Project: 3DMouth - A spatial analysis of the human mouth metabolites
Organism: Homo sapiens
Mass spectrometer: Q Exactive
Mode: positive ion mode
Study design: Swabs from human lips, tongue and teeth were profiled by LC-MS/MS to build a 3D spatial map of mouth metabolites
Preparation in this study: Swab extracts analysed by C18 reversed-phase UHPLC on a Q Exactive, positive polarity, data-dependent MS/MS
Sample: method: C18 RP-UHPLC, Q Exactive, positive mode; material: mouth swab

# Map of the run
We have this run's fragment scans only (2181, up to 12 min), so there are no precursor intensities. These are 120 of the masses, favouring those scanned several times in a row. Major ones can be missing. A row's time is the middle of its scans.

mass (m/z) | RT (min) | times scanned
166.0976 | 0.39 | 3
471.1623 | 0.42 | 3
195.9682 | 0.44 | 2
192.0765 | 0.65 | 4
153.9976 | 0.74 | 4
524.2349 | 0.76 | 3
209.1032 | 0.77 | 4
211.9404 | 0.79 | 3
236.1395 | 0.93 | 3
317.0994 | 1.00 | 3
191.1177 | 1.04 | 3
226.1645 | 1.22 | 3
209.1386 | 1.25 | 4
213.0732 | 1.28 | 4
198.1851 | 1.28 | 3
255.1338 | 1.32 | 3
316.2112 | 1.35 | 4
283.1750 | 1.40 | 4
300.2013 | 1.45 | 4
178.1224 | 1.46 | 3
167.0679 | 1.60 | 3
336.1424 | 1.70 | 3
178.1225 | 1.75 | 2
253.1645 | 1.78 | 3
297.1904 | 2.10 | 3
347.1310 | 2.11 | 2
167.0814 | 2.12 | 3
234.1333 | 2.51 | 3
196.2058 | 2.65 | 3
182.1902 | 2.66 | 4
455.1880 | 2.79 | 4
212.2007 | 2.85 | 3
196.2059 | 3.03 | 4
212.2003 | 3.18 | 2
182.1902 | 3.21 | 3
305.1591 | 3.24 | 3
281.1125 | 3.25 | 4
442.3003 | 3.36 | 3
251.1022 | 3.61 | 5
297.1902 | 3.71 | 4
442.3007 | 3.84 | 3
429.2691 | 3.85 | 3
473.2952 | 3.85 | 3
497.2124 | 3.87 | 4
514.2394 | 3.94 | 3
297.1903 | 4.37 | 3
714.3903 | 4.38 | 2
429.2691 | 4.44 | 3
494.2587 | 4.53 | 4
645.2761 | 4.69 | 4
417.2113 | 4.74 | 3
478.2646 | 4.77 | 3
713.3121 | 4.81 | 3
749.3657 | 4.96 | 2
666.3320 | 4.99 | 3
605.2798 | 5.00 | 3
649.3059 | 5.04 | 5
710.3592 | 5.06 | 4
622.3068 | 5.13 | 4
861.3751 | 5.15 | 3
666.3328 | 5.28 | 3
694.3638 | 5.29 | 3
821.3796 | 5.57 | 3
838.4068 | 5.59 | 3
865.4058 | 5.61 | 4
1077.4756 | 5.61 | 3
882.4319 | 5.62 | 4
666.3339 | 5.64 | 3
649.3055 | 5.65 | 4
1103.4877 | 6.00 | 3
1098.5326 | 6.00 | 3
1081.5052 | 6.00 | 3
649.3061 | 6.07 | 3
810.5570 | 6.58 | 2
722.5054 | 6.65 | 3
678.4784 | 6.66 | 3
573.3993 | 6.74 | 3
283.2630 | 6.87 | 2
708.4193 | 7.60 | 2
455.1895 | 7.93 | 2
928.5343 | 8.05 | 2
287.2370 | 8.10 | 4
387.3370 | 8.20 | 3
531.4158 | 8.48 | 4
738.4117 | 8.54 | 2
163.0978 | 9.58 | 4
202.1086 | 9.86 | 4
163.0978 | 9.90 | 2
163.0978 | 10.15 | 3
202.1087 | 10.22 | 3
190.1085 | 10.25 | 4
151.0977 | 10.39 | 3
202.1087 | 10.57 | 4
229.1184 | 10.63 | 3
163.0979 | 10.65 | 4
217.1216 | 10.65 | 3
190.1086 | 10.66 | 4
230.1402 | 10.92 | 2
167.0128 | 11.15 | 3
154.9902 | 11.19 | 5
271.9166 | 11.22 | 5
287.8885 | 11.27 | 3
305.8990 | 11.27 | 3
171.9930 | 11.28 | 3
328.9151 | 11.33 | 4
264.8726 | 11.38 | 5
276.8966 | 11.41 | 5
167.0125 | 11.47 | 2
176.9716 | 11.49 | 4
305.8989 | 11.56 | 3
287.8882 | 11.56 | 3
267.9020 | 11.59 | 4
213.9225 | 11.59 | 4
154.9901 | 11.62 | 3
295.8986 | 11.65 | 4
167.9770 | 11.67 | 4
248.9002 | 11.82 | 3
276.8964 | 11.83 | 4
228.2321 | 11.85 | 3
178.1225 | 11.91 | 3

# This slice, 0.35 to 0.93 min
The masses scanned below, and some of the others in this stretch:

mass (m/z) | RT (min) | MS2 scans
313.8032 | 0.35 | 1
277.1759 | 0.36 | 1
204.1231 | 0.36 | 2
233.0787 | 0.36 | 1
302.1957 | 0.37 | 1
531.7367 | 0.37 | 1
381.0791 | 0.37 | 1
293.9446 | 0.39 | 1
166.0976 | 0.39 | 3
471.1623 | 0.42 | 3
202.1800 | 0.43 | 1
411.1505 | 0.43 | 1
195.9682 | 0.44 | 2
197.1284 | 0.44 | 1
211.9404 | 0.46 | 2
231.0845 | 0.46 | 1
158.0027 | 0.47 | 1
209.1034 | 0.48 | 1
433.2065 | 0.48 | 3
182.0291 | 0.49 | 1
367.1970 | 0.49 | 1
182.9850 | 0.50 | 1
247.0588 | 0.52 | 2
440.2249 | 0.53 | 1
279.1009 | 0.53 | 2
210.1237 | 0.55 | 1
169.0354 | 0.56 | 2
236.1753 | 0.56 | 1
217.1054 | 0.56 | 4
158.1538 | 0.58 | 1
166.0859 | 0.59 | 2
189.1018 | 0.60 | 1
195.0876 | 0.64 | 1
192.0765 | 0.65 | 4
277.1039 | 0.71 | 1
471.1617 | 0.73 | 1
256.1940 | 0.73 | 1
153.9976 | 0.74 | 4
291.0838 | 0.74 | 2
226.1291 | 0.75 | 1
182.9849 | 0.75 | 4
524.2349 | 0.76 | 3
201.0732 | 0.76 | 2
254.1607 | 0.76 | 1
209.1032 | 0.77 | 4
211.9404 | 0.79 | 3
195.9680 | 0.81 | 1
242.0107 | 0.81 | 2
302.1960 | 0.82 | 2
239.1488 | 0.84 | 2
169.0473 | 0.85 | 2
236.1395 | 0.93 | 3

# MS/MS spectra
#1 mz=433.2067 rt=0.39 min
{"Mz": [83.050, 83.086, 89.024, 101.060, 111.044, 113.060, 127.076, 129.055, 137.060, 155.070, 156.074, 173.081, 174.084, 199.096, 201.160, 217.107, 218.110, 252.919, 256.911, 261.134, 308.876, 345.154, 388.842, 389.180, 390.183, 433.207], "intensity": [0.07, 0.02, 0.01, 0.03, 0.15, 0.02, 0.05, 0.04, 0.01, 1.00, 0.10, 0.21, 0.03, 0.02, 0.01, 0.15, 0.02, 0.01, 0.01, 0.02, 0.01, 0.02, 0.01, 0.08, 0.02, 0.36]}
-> Assigned product ions: 389.180 C18H29O9+, 217.107 C10H17O5+, 173.081 C8H13O4+, 111.044 C6H7O2+. Tentatively 1,4,7,14,17,20-hexaoxacyclohexacosane-8,13,21,26-tetrone, O=C1CCCCC(=O)OCCOCCOC(=O)CCCCC(=O)OCCOCCO1 (C20H32O10, [M+H]+).
Candidates for C20H32O10 [M+H]+, with the chance of each:
- 1,4,7,14,17,20-hexaoxacyclohexacosane-8,13,21,26-tetrone, O=C1CCCCC(=O)OCCOCCOC(=O)CCCCC(=O)OCCOCCO1, p=67%
- other, p=33%

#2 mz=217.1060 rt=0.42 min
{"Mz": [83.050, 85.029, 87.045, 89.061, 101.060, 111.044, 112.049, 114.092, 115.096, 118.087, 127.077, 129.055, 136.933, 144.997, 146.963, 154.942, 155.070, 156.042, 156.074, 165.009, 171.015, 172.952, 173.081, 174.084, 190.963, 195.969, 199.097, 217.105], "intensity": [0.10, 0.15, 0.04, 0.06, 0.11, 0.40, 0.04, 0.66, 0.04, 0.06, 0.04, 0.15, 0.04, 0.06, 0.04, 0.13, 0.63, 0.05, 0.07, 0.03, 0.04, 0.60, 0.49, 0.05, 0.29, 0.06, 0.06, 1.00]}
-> Small ions: 129.055 C6H9O3+, 114.092 C6H12NO+, 111.044 C6H7O2+, 101.060 C5H9O2+, 85.029 C4H5O2+.

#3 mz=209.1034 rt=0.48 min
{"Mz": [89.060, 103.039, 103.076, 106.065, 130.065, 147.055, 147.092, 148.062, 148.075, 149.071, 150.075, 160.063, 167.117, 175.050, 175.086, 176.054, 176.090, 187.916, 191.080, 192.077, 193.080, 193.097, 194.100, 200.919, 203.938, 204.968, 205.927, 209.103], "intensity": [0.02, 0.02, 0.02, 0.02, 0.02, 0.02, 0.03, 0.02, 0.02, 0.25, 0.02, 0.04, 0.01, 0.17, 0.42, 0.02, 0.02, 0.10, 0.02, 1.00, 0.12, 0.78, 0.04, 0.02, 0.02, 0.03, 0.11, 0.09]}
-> Precursor loses NH3 to 192.077. Assigned product ions: 192.077 C9H10N3O2+, 149.071 C8H9N2O+. C9H13N4O2+; most likely C9H12N4O2 as [M+H]+. No structure assigned. Some main peaks are unassigned, so the spectrum may be mixed.

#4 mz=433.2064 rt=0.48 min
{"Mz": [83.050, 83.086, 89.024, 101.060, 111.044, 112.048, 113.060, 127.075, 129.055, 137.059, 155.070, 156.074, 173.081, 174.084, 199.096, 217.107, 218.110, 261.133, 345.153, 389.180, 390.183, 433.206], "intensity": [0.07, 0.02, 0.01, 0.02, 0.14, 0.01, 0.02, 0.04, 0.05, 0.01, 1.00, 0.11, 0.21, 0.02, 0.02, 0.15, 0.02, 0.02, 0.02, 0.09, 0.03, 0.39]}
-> Peaks explained: 217.107 C10H17O5+, 173.081 C8H13O4+, 111.044 C6H7O2+. Tentatively 1,4,7,14,17,20-hexaoxacyclohexacosane-8,13,21,26-tetrone, O=C1CCCCC(=O)OCCOCCOC(=O)CCCCC(=O)OCCOCCO1 (C20H32O10, [M+H]+).
Candidates for C20H32O10 [M+H]+, with the chance of each:
- 1,4,7,14,17,20-hexaoxacyclohexacosane-8,13,21,26-tetrone, O=C1CCCCC(=O)OCCOCCOC(=O)CCCCC(=O)OCCOCCO1, p=67%
- other, p=33%

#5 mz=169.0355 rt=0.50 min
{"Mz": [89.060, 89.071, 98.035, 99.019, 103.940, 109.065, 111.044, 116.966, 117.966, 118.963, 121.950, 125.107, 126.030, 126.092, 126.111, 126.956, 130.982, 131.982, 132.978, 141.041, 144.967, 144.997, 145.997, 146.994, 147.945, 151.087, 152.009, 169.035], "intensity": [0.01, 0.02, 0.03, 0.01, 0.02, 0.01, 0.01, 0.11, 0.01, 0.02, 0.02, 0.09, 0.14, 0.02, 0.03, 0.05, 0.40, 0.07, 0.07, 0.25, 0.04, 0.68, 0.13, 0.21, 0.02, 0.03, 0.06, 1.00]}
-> Precursor loses CO to 141.041, HNCO to 126.030. Assigned product ions: 141.041 C4H5N4O2+, 126.030 C4H4N3O2+. The ion is C5H5N4O3+.

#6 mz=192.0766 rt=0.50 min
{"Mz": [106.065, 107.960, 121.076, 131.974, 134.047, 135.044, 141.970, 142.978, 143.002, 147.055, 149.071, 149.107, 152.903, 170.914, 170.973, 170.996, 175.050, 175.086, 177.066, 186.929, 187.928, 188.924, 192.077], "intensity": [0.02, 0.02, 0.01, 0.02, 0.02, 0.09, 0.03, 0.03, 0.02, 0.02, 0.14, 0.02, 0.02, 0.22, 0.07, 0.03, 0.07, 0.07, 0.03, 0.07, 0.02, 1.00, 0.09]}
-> Precursor loses HNCO to 149.071. Assigned product ions: 175.050 C9H7N2O2+, 149.071 C8H9N2O+, 135.044 C8H7O2+. Ion formula probably C9H10N3O2+. Some main peaks are unassigned, so the spectrum may be mixed.

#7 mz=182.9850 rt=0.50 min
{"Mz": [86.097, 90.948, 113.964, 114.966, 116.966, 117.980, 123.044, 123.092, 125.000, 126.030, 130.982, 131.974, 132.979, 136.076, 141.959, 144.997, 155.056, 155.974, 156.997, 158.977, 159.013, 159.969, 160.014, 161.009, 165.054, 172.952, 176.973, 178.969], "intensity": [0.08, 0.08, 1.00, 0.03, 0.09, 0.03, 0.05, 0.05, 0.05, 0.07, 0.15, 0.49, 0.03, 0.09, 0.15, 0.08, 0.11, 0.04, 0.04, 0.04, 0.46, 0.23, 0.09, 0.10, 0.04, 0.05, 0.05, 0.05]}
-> Likely inorganic or metal-containing ion.

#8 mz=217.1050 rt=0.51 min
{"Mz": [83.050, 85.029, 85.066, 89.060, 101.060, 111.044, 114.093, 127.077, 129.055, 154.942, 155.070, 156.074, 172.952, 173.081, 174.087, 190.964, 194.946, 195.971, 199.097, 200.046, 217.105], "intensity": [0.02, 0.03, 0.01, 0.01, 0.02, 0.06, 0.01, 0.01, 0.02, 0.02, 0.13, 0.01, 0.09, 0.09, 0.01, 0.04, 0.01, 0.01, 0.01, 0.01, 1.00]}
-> Small ions: 89.060 C4H9O2+.

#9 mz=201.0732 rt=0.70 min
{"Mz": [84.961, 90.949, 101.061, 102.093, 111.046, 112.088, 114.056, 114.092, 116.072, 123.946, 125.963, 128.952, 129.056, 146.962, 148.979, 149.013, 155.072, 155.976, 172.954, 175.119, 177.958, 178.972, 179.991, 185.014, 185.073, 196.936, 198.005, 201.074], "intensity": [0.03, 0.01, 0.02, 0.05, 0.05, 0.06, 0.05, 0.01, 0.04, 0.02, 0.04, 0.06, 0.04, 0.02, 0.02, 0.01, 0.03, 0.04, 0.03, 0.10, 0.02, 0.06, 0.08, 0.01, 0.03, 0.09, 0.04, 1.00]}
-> Not annotated.

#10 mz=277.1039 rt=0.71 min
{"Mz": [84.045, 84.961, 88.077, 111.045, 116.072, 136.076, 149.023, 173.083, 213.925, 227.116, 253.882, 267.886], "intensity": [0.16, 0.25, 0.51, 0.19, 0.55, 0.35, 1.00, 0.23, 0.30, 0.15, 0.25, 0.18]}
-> Small ions: 111.045 C6H7O2+.

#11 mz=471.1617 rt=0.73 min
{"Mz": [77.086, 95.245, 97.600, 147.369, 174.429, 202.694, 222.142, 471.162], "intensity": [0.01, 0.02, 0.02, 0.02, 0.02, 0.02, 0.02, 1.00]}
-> Ion formula probably C20H32KO10+. Another ion of the same compound would help confirm this.

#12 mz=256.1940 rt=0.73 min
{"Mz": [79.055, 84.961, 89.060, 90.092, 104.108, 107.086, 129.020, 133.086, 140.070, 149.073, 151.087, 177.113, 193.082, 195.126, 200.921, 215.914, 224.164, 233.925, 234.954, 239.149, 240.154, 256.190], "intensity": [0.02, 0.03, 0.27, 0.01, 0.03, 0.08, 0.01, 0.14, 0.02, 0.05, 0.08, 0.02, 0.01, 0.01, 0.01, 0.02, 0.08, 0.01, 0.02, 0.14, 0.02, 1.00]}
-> No annotation.

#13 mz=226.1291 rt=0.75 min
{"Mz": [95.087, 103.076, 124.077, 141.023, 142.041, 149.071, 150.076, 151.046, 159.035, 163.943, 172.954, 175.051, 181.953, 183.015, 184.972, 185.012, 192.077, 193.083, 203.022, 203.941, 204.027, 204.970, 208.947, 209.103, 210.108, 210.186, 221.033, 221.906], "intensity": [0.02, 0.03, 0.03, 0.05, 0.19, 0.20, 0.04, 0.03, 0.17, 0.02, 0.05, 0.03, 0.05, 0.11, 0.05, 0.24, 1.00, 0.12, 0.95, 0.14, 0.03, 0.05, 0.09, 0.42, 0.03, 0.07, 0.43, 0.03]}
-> Precursor loses NH3 to 209.103. Fragments: 209.103 C9H13N4O2+, 149.071 C8H9N2O+. Ion formula probably C9H16N5O2+. Some main peaks are unassigned, so the spectrum may be mixed.

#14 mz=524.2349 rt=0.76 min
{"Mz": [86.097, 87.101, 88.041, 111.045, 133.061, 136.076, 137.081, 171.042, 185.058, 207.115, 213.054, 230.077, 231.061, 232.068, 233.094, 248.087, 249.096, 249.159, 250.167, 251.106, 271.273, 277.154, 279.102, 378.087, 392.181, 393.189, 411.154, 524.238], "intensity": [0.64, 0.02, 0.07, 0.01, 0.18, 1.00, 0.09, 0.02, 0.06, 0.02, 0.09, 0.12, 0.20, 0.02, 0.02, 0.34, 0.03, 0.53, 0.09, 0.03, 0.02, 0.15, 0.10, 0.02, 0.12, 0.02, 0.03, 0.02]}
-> Assigned ions: 249.159 C14H21N2O2+, 248.087 C8H14N3O6+, 231.061 C8H11N2O6+, 136.076 C8H10NO+, 133.061 C4H9N2O3+, 86.097 C5H12N+. C23H34N5O9+; most likely C23H33N5O9 as [M+H]+. No structure assigned.

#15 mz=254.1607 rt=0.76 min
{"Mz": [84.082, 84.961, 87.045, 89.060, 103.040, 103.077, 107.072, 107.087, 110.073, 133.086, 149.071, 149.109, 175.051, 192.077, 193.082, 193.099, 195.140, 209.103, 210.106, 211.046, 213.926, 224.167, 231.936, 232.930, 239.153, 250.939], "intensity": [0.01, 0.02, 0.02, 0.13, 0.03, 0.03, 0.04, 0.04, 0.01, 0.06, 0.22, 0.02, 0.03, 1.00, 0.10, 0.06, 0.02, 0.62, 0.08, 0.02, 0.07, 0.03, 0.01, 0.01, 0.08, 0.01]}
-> Precursor loses C2H7N to 209.103. Small ions: 89.060 C4H9O2+.

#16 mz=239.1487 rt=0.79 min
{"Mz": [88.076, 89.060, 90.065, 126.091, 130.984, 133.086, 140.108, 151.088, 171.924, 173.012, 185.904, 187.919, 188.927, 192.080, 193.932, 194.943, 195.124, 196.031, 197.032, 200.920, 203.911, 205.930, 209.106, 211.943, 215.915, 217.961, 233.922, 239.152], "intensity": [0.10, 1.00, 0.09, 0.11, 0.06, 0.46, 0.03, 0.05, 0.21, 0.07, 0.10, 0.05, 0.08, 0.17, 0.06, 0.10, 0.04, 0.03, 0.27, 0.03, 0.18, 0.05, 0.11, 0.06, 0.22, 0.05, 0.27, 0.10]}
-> Tentatively pentaethylene glycol, OCCOCCOCCOCCOCCO or a related isomer (C10H22O6, [M+H]+).

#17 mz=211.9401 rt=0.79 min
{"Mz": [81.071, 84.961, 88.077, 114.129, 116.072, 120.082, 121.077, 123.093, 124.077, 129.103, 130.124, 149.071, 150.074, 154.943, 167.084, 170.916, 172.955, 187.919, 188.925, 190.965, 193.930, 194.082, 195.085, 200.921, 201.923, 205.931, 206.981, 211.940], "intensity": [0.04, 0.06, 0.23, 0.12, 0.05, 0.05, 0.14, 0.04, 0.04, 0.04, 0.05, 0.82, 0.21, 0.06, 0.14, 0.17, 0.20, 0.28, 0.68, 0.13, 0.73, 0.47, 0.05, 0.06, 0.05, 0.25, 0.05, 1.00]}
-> Likely inorganic or metal-containing ion. A better scan would help confirm this.

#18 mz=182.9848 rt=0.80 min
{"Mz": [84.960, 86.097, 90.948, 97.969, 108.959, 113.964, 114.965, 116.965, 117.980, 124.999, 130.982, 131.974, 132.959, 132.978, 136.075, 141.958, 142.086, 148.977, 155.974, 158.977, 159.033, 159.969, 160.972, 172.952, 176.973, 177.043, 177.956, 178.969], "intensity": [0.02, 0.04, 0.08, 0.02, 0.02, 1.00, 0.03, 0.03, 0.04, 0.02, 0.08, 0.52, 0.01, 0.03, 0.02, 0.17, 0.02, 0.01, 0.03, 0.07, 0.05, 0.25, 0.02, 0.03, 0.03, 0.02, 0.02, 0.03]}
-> Likely inorganic or metal-containing ion.

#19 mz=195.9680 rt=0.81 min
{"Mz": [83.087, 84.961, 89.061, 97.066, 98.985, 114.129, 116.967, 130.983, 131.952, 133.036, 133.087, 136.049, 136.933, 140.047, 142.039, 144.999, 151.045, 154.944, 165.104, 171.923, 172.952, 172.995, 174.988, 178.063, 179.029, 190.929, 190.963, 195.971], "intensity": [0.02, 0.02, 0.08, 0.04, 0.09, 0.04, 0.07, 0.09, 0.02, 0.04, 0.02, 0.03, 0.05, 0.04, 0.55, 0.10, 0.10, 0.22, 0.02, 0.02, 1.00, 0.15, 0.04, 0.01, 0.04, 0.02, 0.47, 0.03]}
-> Likely inorganic or metal-containing ion. A better scan would help confirm this.

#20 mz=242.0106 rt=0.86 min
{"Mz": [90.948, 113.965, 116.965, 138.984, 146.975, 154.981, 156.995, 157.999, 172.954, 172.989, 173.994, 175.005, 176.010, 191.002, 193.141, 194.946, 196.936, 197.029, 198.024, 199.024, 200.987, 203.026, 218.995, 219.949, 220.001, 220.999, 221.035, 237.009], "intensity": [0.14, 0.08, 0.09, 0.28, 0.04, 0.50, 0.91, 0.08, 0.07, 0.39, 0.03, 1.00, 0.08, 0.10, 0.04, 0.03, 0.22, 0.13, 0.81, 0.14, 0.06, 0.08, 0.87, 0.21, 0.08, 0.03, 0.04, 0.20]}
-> Reads as iron adduct ion (FeC8H12NO4+).

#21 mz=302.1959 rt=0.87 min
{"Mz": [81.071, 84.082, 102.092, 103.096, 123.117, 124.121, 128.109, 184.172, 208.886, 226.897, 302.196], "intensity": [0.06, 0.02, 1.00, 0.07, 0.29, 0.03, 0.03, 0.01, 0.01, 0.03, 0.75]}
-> Assigned product ions: 123.117 C9H15+, 102.092 C5H12NO+. Tentatively CC1(C)CC(OC(=O)CCC(=O)O)CC(C)(C)N1CCO (C15H27NO5, [M+H]+).
Candidates for C15H27NO5 [M+H]+, with the chance of each:
- CC1(C)CC(OC(=O)CCC(=O)O)CC(C)(C)N1CCO, p=66%
- CC1(C)CC(O)CC(C)(C)N1CCOC(=O)CCC(=O)O, p=5%
- CCON1C(C)(C)CC(OC(=O)CCC(=O)O)CC1(C)C, p=4%
- CC(O)N1C(C)(C)CC(OC(=O)CCC(=O)O)CC1(C)C, p=3%
- other, p=22%

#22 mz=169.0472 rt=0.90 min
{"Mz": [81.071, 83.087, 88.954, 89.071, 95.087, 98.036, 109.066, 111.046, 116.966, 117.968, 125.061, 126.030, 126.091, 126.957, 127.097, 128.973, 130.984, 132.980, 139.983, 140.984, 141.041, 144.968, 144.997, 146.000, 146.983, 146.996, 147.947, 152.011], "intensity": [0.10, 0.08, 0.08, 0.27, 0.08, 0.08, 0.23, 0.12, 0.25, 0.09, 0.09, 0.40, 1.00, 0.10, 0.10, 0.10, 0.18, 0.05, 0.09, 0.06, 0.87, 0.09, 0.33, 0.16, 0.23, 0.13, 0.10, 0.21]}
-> Ion formula probably C6H10NaO4+. A better scan would help confirm this.

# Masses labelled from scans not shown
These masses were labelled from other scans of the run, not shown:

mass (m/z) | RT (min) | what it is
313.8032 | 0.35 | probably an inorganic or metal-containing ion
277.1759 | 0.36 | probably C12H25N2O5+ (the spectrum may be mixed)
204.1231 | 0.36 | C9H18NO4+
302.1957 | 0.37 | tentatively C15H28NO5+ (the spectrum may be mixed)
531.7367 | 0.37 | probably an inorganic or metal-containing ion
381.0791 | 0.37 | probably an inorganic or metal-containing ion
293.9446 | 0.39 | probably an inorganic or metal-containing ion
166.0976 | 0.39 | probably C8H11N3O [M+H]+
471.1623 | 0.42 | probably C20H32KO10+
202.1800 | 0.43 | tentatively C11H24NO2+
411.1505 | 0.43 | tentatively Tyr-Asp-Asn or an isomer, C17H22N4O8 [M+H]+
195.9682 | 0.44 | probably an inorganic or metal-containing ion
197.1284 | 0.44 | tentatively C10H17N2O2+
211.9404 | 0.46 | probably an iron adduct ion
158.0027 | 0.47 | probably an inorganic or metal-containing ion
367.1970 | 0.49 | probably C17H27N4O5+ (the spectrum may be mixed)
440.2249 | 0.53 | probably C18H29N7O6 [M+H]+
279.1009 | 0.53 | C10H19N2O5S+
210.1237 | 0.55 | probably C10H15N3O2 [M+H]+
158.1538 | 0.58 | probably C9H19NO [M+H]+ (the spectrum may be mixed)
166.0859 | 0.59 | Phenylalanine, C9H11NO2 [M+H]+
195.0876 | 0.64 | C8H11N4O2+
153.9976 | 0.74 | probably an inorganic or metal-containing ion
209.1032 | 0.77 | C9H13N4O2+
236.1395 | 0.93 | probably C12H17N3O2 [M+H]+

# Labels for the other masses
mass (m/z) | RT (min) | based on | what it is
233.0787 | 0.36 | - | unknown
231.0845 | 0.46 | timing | probably [M+Na]+ of the molecule that gives 209.1034 (C9H12N4O2)
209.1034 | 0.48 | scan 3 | probably C9H12N4O2 [M+H]+ (the spectrum may be mixed)
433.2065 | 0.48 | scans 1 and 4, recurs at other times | tentatively 1,4,7,14,17,20-hexaoxacyclohexacosane-8,13,21,26-tetrone, C20H32O10 [M+H]+, usually a lab contaminant (perhaps background, or a peak's tail)
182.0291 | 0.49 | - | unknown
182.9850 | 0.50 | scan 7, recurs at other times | probably an inorganic or metal-containing ion (perhaps background, or a peak's tail)
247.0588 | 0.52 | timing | probably [M+K]+ of the molecule that gives 209.1034 (C9H12N4O2)
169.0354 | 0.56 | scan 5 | probably C5H5N4O3+
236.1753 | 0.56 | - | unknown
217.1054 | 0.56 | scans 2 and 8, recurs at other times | unknown (perhaps background, or a peak's tail)
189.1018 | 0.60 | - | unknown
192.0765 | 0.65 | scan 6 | tentatively C9H10N3O2+ (the spectrum may be mixed)
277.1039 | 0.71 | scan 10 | unknown
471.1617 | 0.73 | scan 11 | tentatively C20H32KO10+
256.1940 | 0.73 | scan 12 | unknown
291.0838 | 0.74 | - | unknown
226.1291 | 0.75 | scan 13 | tentatively C9H16N5O2+ (the spectrum may be mixed)
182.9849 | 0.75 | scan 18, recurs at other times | probably an inorganic or metal-containing ion (perhaps background, or a peak's tail)
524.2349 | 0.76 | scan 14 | probably C23H33N5O9 [M+H]+
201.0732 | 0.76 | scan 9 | unknown
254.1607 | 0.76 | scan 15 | unknown
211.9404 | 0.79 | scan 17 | probably an inorganic or metal-containing ion
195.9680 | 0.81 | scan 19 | probably an inorganic or metal-containing ion
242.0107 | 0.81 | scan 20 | probably an iron adduct ion
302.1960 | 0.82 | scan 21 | tentatively CC1(C)CC(OC(=O)CCC(=O)O)CC(C)(C)N1CCO, C15H27NO5 [M+H]+, usually a lab contaminant
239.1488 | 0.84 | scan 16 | tentatively pentaethylene glycol or an isomer, C10H22O6 [M+H]+, usually a lab contaminant
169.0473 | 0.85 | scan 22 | tentatively C6H10NaO4+

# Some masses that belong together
- At 0.48 min, 3 masses probably come from one molecule, C9H12N4O2: 209.1034 [M+H]+, 231.0845 [M+Na]+ and 247.0588 [M+K]+.